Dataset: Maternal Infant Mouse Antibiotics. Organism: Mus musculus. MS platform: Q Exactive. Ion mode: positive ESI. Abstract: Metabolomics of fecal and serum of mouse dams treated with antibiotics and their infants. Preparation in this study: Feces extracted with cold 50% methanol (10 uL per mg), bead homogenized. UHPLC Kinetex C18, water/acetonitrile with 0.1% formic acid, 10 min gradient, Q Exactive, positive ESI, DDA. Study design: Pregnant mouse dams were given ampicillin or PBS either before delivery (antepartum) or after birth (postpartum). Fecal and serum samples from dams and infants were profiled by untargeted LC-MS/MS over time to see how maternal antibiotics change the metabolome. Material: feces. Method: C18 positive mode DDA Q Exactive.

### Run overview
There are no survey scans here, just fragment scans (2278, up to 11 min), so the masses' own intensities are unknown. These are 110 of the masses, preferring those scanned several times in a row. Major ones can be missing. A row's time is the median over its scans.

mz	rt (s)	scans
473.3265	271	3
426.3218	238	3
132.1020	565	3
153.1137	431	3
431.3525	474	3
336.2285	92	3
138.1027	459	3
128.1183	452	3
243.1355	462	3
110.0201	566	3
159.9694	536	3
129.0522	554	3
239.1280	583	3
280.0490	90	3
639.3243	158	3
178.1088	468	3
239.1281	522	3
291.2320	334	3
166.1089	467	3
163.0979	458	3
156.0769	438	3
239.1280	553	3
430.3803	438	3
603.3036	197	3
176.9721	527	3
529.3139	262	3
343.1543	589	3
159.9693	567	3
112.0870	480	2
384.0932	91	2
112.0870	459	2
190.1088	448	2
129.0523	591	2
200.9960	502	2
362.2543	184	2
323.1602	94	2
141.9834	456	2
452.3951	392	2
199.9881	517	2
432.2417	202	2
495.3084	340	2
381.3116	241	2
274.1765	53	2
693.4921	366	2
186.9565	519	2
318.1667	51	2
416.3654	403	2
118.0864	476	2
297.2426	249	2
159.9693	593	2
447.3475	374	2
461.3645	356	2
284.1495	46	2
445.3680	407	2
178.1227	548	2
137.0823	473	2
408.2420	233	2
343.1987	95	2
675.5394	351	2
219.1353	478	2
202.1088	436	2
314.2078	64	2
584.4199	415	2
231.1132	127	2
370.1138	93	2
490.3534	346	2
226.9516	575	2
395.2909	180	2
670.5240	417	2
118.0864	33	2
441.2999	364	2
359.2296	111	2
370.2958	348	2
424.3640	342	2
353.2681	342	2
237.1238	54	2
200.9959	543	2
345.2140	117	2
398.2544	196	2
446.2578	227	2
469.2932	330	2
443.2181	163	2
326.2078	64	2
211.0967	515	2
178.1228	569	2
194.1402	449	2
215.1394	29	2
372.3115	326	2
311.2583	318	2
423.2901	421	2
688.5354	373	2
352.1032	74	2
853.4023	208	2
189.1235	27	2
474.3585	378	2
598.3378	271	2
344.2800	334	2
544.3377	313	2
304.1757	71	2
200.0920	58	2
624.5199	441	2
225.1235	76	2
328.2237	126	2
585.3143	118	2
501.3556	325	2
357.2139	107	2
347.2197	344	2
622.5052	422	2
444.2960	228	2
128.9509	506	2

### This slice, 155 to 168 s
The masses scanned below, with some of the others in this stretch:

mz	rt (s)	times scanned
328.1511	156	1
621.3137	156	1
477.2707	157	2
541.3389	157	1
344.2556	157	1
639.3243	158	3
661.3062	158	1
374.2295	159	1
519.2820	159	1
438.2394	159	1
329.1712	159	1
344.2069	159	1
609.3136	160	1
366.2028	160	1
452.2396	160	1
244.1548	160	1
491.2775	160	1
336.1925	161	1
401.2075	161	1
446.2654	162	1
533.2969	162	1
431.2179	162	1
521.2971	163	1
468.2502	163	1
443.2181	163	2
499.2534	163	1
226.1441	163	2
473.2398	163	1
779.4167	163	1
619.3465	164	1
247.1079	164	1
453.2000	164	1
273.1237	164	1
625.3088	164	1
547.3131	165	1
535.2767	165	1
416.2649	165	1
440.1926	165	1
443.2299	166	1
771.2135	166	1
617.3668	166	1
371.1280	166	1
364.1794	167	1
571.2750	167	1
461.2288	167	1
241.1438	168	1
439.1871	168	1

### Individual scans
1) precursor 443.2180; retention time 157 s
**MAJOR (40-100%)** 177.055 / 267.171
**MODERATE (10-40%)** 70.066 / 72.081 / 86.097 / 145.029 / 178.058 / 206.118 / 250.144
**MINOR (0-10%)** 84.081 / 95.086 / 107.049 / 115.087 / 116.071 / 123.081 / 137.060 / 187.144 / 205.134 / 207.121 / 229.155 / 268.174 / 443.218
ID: Best ion formula, uncertain: C24H31N2O6+.
Peak assignments: 70.066 C4H8N+ | 72.081 C4H10N+ | 86.097 C5H12N+ | 107.049 C7H7O+ | 137.060 C8H9O2+ | 145.029 C9H5O2+ | 177.055 C10H9O3+ | 187.144 C9H19N2O2+ | 205.134 C12H17N2O+ | 206.118 C12H16NO2+ | 229.155 C11H21N2O3+ | 250.144 C14H20NO3+ | 267.171 C14H23N2O3+ | 443.218 precursor

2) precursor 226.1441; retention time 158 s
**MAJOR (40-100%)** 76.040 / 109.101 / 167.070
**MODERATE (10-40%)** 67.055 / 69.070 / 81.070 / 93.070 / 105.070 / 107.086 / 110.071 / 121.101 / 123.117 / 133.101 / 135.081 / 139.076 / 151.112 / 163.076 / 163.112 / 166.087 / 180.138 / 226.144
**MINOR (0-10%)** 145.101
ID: The ion is C12H20NO3+. Class: Carboxylic acids and derivatives.
Peak assignments: 67.055 C5H7+ | 69.070 C5H9+ | 76.040 C2H6NO2+ | 81.070 C6H9+ | 93.070 C7H9+ | 105.070 C8H9+ | 107.086 C8H11+ | 109.101 C8H13+ | 123.117 C9H15+ | 133.101 C10H13+ (loss of C2H7NO3) | 135.081 C9H11O+ (loss of C3H9NO2) | 139.076 C8H11O2+ (loss of C4H9NO) | 145.101 C11H13+ | 151.112 C10H15O+ (loss of C2H5NO2) | 163.076 C10H11O2+ | 163.112 C11H15O+ (loss of CH5NO2) | 166.087 C9H12NO2+ (loss of C3H8O) | 167.070 C9H11O3+ (loss of C3H9N) | 180.138 C11H18NO+ (loss of CH2O2) | 226.144 precursor

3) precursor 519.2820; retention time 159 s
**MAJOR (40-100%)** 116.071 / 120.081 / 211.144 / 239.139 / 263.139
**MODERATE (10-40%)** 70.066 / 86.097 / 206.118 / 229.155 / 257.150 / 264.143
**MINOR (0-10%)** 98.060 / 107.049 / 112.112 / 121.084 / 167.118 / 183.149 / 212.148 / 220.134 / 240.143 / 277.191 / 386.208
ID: Likely formula C26H38N4O7 ([M+H]+, ion C26H39N4O7+). Class: Carboxylic acids and derivatives.
Peak assignments: 70.066 C4H8N+ | 86.097 C5H12N+ | 98.060 C5H8NO+ | 107.049 C7H7O+ | 112.112 C7H14N+ | 116.071 C5H10NO2+ | 120.081 C8H10N+ | 167.118 C9H15N2O+ | 183.149 C10H19N2O+ | 206.118 C12H16NO2+ | 211.144 C11H19N2O2+ | 220.134 C13H18NO2+ | 229.155 C11H21N2O3+ | 239.139 C12H19N2O3+ | 257.150 C12H21N2O4+ | 263.139 C14H19N2O3+ | 277.191 C16H25N2O2+ | 386.208 C21H28N3O4+

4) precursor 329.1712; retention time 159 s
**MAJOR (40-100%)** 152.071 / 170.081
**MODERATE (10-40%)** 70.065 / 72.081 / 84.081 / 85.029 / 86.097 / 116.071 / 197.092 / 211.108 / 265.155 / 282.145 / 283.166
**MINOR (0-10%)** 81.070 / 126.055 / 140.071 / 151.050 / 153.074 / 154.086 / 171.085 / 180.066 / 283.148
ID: Likely formula C15H24N2O6 ([M+H]+, ion C15H25N2O6+). Class: Carboxylic acids and derivatives.
Peak assignments: 70.065 C4H8N+ | 72.081 C4H10N+ | 81.070 C6H9+ | 84.081 C5H10N+ | 85.029 C4H5O2+ | 86.097 C5H12N+ | 116.071 C5H10NO2+ | 126.055 C6H8NO2+ | 140.071 C7H10NO2+ | 151.050 C7H7N2O2+ | 152.071 C8H10NO2+ | 154.086 C8H12NO2+ | 170.081 C8H12NO3+ | 180.066 C9H10NO3+ | 197.092 C9H13N2O3+ | 211.108 C10H15N2O3+ | 265.155 C14H21N2O3+ (loss of CH2O2 + H2O) | 283.166 C14H23N2O4+ (loss of CH2O2)

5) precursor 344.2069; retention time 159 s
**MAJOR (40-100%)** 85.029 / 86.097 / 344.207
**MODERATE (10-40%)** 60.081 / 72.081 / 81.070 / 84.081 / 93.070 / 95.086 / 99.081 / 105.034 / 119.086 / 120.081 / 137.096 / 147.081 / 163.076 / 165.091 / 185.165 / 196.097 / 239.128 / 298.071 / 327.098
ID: [M+H]+ of CAR 10:2;O2, C17H29NO6 (rule-based lipid annotation).
Peak assignments: 60.081 C3H10N+ | 72.081 C4H10N+ | 81.070 C6H9+ | 84.081 C5H10N+ | 85.029 C4H5O2+ | 86.097 C5H12N+ | 93.070 C7H9+ | 95.086 C7H11+ | 99.081 C6H11O+ | 105.034 C7H5O+ | 119.086 C9H11+ | 120.081 C8H10N+ | 137.096 C9H13O+ | 147.081 C10H11O+ | 163.076 C10H11O2+ | 165.091 C10H13O2+ | 196.097 C10H14NO3+ | 239.128 C13H19O4+ | 344.207 precursor

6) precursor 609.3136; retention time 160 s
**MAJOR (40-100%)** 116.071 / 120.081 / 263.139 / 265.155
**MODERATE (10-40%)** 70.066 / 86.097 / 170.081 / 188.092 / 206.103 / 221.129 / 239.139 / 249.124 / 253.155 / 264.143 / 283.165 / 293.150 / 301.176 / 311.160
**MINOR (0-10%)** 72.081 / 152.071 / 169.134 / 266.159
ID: Likely formula C29H44N4O10 ([M+H]+, ion C29H45N4O10+). Class: Carboxylic acids and derivatives.
Peak assignments: 70.066 C4H8N+ | 72.081 C4H10N+ | 86.097 C5H12N+ | 116.071 C5H10NO2+ | 120.081 C8H10N+ | 152.071 C8H10NO2+ | 169.134 C9H17N2O+ | 170.081 C8H12NO3+ | 188.092 C8H14NO4+ | 206.103 C8H16NO5+ | 221.129 C12H17N2O2+ | 239.139 C12H19N2O3+ | 249.124 C13H17N2O3+ | 253.155 C13H21N2O3+ | 263.139 C14H19N2O3+ | 265.155 C14H21N2O3+ | 283.165 C14H23N2O4+ | 293.150 C15H21N2O4+ | 301.176 C14H25N2O5+ | 311.160 C15H23N2O5+

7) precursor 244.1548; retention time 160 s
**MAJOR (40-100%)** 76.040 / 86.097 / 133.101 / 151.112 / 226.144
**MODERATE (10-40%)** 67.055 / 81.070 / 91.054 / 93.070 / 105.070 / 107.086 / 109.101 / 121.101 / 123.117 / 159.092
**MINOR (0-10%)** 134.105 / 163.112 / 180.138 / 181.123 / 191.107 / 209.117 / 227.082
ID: The ion is C12H22NO4+. Class: Carboxylic acids and derivatives.
Peak assignments: 67.055 C5H7+ | 76.040 C2H6NO2+ | 81.070 C6H9+ | 86.097 C5H12N+ | 91.054 C7H7+ | 93.070 C7H9+ | 105.070 C8H9+ | 107.086 C8H11+ | 109.101 C8H13+ | 123.117 C9H15+ | 133.101 C10H13+ | 151.112 C10H15O+ (loss of C2H7NO3) | 163.112 C11H15O+ | 180.138 C11H18NO+ (loss of CH2O2 + H2O) | 181.123 C11H17O2+ (loss of CH5NO2) | 191.107 C12H15O2+ (loss of 2 H2O + NH3) | 209.117 C12H17O3+ (loss of H2O + NH3) | 226.144 C12H20NO3+ (loss of H2O)

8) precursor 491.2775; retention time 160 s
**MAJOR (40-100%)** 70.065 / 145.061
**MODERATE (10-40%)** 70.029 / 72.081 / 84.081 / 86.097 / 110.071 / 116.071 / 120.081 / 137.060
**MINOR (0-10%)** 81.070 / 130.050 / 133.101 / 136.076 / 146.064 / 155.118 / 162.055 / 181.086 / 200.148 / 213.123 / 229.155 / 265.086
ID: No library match. No confident formula. Small ions: 155.118 C8H15N2O+, 145.061 C5H9N2O3+, 137.060 C8H9O2+, 136.076 C8H10NO+, 133.101 C10H13+, 130.050 C5H8NO3+, 120.081 C8H10N+, 116.071 C5H10NO2+, 110.071 C5H8N3+, 86.097 C5H12N+, 84.081 C5H10N+, 81.070 C6H9+, 72.081 C4H10N+, 70.065 C4H8N+, 70.029 C3H4NO+.

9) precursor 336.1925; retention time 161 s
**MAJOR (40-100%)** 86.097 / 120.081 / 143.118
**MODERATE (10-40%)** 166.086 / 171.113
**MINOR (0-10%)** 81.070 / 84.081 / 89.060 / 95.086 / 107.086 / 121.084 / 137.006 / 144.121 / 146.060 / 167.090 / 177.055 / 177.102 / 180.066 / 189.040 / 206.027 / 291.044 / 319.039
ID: [M+H]+ of C17H25N3O4; a weak lead is Gly-Leu-Phe, CC(C)CC(NC(=O)CN)C(=O)NC(Cc1ccccc1)C(=O)O or something close to it.
Chance of each structure for C17H25N3O4 [M+H]+: Gly-Leu-Phe, CC(C)CC(NC(=O)CN)C(=O)NC(Cc1ccccc1)C(=O)O (12%) | Gly-Ile-Phe, CCC(C)C(NC(=O)CN)C(=O)NC(Cc1ccccc1)C(=O)O (4%) | other (84%)
Peak assignments: 84.081 C5H10N+ | 86.097 C5H12N+ | 120.081 C8H10N+ | 143.118 C7H15N2O+ | 146.060 C9H8NO+ | 166.086 C9H12NO2+ | 171.113 C8H15N2O2+ | 177.102 C10H13N2O+

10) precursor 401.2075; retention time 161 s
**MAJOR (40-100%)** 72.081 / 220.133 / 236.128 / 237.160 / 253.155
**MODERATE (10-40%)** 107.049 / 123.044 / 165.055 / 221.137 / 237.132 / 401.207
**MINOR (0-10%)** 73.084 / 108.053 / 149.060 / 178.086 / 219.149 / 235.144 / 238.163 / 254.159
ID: Likely formula C22H28N2O5 ([M+H]+, ion C22H29N2O5+). Class: Phenols.
Chance of each structure for C22H28N2O5 [M+H]+: O=C(CCc1ccc(O)cc1)NCCCCNC(=O)CCc1ccc(O)c(O)c1 (in silico) (21%) | other (79%)
Peak assignments: 72.081 C4H10N+ | 107.049 C7H7O+ | 123.044 C7H7O2+ | 149.060 C9H9O2+ | 165.055 C9H9O3+ | 219.149 C13H19N2O+ | 220.133 C13H18NO2+ | 235.144 C13H19N2O2+ | 236.128 C13H18NO3+ | 237.160 C13H21N2O2+ | 253.155 C13H21N2O3+ | 401.207 precursor

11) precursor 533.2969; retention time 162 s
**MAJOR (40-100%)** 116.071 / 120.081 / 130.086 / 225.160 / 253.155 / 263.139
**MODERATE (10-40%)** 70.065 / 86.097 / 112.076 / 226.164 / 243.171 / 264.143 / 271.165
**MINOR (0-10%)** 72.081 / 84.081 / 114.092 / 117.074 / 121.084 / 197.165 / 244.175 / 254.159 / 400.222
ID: Likely formula C27H40N4O7 ([M+H]+, ion C27H41N4O7+).
Peak assignments: 70.065 C4H8N+ | 72.081 C4H10N+ | 86.097 C5H12N+ | 112.076 C6H10NO+ | 116.071 C5H10NO2+ | 120.081 C8H10N+ | 130.086 C6H12NO2+ | 225.160 C12H21N2O2+ | 243.171 C12H23N2O3+ | 253.155 C13H21N2O3+ | 263.139 C14H19N2O3+ | 271.165 C13H23N2O4+

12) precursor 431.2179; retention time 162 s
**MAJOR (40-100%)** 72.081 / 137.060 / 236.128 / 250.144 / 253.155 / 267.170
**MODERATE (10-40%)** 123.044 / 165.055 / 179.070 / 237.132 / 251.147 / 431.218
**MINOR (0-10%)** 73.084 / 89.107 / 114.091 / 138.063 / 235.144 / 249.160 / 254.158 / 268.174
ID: Likely formula C23H30N2O6 ([M+H]+, ion C23H31N2O6+). Class: Phenols.
Chance of each structure for C23H30N2O6 [M+H]+: COc1cc(CCC(=O)NCCCCNC(=O)CCc2ccc(O)c(O)c2)ccc1O (in silico) (20%) | COc1ccc(CCC(=O)NCCCCNC(=O)CCc2ccc(O)c(O)c2)cc1O (in silico) (3%) | other (77%)
Peak assignments: 72.081 C4H10N+ | 123.044 C7H7O2+ | 137.060 C8H9O2+ | 165.055 C9H9O3+ | 179.070 C10H11O3+ | 235.144 C13H19N2O2+ | 236.128 C13H18NO3+ | 250.144 C14H20NO3+ | 253.155 C13H21N2O3+ | 267.170 C14H23N2O3+ | 431.218 precursor

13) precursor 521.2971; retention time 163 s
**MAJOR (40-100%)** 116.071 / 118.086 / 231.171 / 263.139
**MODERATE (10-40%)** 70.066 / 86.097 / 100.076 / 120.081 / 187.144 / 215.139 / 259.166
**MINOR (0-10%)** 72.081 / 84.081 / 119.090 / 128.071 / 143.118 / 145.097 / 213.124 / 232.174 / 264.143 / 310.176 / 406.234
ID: Likely formula C26H40N4O7 ([M+H]+, ion C26H41N4O7+). Class: Carboxylic acids and derivatives.
Peak assignments: 70.066 C4H8N+ | 72.081 C4H10N+ | 84.081 C5H10N+ | 86.097 C5H12N+ | 100.076 C5H10NO+ | 116.071 C5H10NO2+ | 118.086 C5H12NO2+ | 120.081 C8H10N+ | 128.071 C6H10NO2+ | 143.118 C7H15N2O+ | 145.097 C6H13N2O2+ | 187.144 C9H19N2O2+ | 213.124 C10H17N2O3+ | 215.139 C10H19N2O3+ | 231.171 C11H23N2O3+ | 259.166 C12H23N2O4+ | 263.139 C14H19N2O3+ | 310.176 C15H24N3O4+ | 406.234 C21H32N3O5+

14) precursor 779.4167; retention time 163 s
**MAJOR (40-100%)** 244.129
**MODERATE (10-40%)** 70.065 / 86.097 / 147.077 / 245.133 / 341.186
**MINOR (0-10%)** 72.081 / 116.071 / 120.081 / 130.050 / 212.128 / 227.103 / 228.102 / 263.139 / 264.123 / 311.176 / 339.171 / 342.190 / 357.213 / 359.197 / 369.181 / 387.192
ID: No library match. No confident formula. Small ions: 147.077 C5H11N2O3+, 130.050 C5H8NO3+, 120.081 C8H10N+, 86.097 C5H12N+, 70.065 C4H8N+.

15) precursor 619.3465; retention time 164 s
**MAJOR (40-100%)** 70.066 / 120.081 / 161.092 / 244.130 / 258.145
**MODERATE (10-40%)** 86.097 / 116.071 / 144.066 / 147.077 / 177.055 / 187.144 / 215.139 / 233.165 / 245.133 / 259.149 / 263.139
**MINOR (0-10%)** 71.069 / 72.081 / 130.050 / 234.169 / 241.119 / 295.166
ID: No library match. No confident formula. Small ions: 161.092 C6H13N2O3+, 147.077 C5H11N2O3+, 144.066 C6H10NO3+, 130.050 C5H8NO3+, 120.081 C8H10N+, 116.071 C5H10NO2+, 86.097 C5H12N+, 72.081 C4H10N+, 70.066 C4H8N+.

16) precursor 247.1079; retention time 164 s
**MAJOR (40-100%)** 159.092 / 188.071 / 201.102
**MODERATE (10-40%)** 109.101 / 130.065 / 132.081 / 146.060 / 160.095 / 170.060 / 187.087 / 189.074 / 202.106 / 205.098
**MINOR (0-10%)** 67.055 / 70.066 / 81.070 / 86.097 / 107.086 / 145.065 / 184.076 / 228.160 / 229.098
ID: Level 3: C13H14N2O3 | [M+H]+ | N-Acetyltryptophan or isomer | CC(=O)NC(Cc1c[nH]c2ccccc12)C(=O)O. Belongs to Carboxylic acids and derivatives.
Peak assignments: 130.065 C9H8N+ | 132.081 C9H10N+ | 146.060 C9H8NO+ | 159.092 C10H11N2+ (loss of C3H4O3) | 170.060 C11H8NO+ (loss of C2H7NO2) | 184.076 C12H10NO+ (loss of CH5NO2) | 187.087 C11H11N2O+ (loss of C2H4O2) | 188.071 C11H10NO2+ (loss of C2H5NO) | 201.102 C12H13N2O+ (loss of CH2O2) | 205.098 C11H13N2O2+ (loss of C2H2O) | 229.098 C13H13N2O2+ (loss of H2O)

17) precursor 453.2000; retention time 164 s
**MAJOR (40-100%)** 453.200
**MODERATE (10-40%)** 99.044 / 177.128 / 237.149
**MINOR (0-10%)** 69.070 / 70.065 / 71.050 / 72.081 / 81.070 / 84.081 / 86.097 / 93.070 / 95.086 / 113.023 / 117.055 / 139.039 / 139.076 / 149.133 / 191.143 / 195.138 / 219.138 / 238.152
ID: Comes out with scan 12, and together they fit one molecule, C23H30N2O6, as [M+H]+ there and [M+Na]+ here. So this ion is probably C23H30N2NaO6+.
Peak assignments: 69.070 C5H9+ | 70.065 C4H8N+ | 71.050 C4H7O+ | 72.081 C4H10N+ | 81.070 C6H9+ | 84.081 C5H10N+ | 86.097 C5H12N+ | 93.070 C7H9+ | 95.086 C7H11+ | 99.044 C5H7O2+ | 113.023 C5H5O3+ | 117.055 C5H9O3+ | 139.039 C7H7O3+ | 139.076 C8H11O2+ | 149.133 C11H17+ | 177.128 C12H17O+ | 191.143 C13H19O+ | 195.138 C12H19O2+ | 219.138 C14H19O2+ | 237.149 C14H21O3+ | 453.200 precursor

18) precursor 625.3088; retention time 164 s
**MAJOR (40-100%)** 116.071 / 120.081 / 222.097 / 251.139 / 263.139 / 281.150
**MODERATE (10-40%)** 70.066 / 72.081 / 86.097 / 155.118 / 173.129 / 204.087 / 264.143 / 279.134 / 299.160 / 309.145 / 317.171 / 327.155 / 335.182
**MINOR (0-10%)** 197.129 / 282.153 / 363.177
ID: Likely formula C29H44N4O11 ([M+H]+, ion C29H45N4O11+).
Chance of each structure for C29H44N4O11 [M+H]+: CCC(C)C(NC(=O)C(CO)NCC(=O)C(O)C(O)C(O)CO)C(=O)NC(Cc1ccccc1)C(=O)N1CCCC1C(=O)O (in silico) (7%) | CC(C)CC(NC(=O)C(CO)NCC(=O)C(O)C(O)C(O)CO)C(=O)NC(Cc1ccccc1)C(=O)N1CCCC1C(=O)O (in silico) (5%) | other (88%)
Peak assignments: 70.066 C4H8N+ | 72.081 C4H10N+ | 86.097 C5H12N+ | 116.071 C5H10NO2+ | 120.081 C8H10N+ | 155.118 C8H15N2O+ | 173.129 C8H17N2O2+ | 197.129 C10H17N2O2+ | 204.087 C8H14NO5+ | 222.097 C8H16NO6+ | 251.139 C13H19N2O3+ | 263.139 C14H19N2O3+ | 279.134 C14H19N2O4+ | 281.150 C14H21N2O4+ | 299.160 C14H23N2O5+ | 309.145 C15H21N2O5+ | 317.171 C14H25N2O6+ | 327.155 C15H23N2O6+ | 335.182 C14H27N2O7+ | 363.177 C15H27N2O8+

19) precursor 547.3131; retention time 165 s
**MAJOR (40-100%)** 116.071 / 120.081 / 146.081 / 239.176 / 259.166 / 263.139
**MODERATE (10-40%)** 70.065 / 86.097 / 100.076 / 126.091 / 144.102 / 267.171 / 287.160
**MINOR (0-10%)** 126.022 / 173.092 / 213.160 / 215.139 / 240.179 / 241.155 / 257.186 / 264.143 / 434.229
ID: The ion is C28H43N4O7+.
Peak assignments: 70.065 C4H8N+ | 86.097 C5H12N+ | 100.076 C5H10NO+ | 116.071 C5H10NO2+ | 120.081 C8H10N+ | 126.091 C7H12NO+ | 144.102 C7H14NO2+ | 146.081 C6H12NO3+ | 239.176 C13H23N2O2+ | 257.186 C13H25N2O3+ | 259.166 C12H23N2O4+ | 263.139 C14H19N2O3+ | 267.171 C14H23N2O3+ | 287.160 C13H23N2O5+

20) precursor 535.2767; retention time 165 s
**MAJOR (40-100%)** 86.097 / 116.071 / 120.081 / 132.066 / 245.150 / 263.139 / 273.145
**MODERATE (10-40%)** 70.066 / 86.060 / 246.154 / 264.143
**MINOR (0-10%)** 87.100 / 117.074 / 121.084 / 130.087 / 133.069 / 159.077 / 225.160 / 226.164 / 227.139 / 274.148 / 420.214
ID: The ion is C26H39N4O8+.
Peak assignments: 70.066 C4H8N+ | 86.060 C4H8NO+ | 86.097 C5H12N+ | 116.071 C5H10NO2+ | 120.081 C8H10N+ | 132.066 C5H10NO3+ | 159.077 C6H11N2O3+ | 245.150 C11H21N2O4+ | 263.139 C14H19N2O3+ | 273.145 C12H21N2O5+

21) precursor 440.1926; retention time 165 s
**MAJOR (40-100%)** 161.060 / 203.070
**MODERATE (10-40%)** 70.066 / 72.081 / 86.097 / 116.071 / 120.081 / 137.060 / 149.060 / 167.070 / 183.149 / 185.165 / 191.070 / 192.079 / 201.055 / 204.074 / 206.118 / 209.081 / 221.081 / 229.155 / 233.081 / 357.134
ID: The ion is C21H30NO9+.
Peak assignments: 137.060 C8H9O2+ | 149.060 C9H9O2+ | 161.060 C10H9O2+ | 167.070 C9H11O3+ | 191.070 C11H11O3+ | 192.079 C11H12O3+• | 201.055 C12H9O3+ | 203.070 C12H11O3+ | 206.118 C12H16NO2+ | 209.081 C11H13O4+ | 221.081 C12H13O4+ | 233.081 C13H13O4+ | 357.134 C20H21O6+

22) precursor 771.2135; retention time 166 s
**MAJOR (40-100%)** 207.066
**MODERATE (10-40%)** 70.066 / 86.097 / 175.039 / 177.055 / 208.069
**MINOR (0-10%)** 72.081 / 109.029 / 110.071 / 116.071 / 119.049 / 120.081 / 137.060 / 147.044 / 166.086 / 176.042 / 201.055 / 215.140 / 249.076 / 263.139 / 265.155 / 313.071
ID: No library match. No confident formula. Small ions: 120.081 C8H10N+, 116.071 C5H10NO2+, 86.097 C5H12N+, 72.081 C4H10N+, 70.066 C4H8N+.

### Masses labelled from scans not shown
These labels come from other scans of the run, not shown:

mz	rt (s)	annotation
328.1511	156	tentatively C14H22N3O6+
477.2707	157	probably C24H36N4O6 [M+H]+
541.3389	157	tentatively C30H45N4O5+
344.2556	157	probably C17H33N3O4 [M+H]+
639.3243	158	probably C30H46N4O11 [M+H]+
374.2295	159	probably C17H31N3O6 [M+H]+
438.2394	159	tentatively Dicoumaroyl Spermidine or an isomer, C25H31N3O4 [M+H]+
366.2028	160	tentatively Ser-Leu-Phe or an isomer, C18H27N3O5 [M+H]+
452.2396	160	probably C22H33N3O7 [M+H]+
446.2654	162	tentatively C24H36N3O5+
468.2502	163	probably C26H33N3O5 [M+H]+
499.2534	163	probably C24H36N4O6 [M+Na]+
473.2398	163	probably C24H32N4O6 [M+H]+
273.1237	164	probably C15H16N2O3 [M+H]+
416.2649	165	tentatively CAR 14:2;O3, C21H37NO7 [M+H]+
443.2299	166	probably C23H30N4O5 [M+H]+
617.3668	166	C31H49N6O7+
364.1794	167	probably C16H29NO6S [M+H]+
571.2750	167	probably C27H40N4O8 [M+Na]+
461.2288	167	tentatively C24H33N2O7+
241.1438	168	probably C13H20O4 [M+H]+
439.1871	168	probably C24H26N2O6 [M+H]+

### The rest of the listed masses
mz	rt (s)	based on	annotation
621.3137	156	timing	probably [M+H-H2O]+ of the molecule that gives 639.3243 (C30H46N4O11)
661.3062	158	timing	probably [M+Na]+ of the molecule that gives 639.3243 (C30H46N4O11)
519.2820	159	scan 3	probably C26H38N4O7 [M+H]+
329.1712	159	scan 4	probably C15H24N2O6 [M+H]+
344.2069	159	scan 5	CAR 10:2;O2, C17H29NO6 [M+H]+
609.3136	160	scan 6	probably C29H44N4O10 [M+H]+
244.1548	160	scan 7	C12H22NO4+
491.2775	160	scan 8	not assigned
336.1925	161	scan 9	tentatively Gly-Leu-Phe or an isomer, C17H25N3O4 [M+H]+
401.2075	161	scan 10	probably C22H28N2O5 [M+H]+
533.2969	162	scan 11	probably C27H40N4O7 [M+H]+
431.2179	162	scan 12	probably C23H30N2O6 [M+H]+
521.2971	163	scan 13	probably C26H40N4O7 [M+H]+
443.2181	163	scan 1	tentatively C24H31N2O6+
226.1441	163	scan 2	C12H20NO3+
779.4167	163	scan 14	not assigned
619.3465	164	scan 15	not assigned
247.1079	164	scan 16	tentatively N-Acetyltryptophan or an isomer, C13H14N2O3 [M+H]+
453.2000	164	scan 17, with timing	probably [M+Na]+ of the molecule that gives 431.2179 (C23H30N2O6)
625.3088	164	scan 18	probably C29H44N4O11 [M+H]+
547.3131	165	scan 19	C28H43N4O7+
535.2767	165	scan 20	C26H39N4O8+
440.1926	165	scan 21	C21H30NO9+
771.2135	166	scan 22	not assigned
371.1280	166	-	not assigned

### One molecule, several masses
- At 158 s, 3 masses probably come from one molecule, C30H46N4O11: 639.3243 [M+H]+, 661.3062 [M+Na]+ and 621.3137 [M+H-H2O]+.
- At 162 s, 2 masses probably come from one molecule, C23H30N2O6: 431.2179 [M+H]+ and 453.2000 [M+Na]+.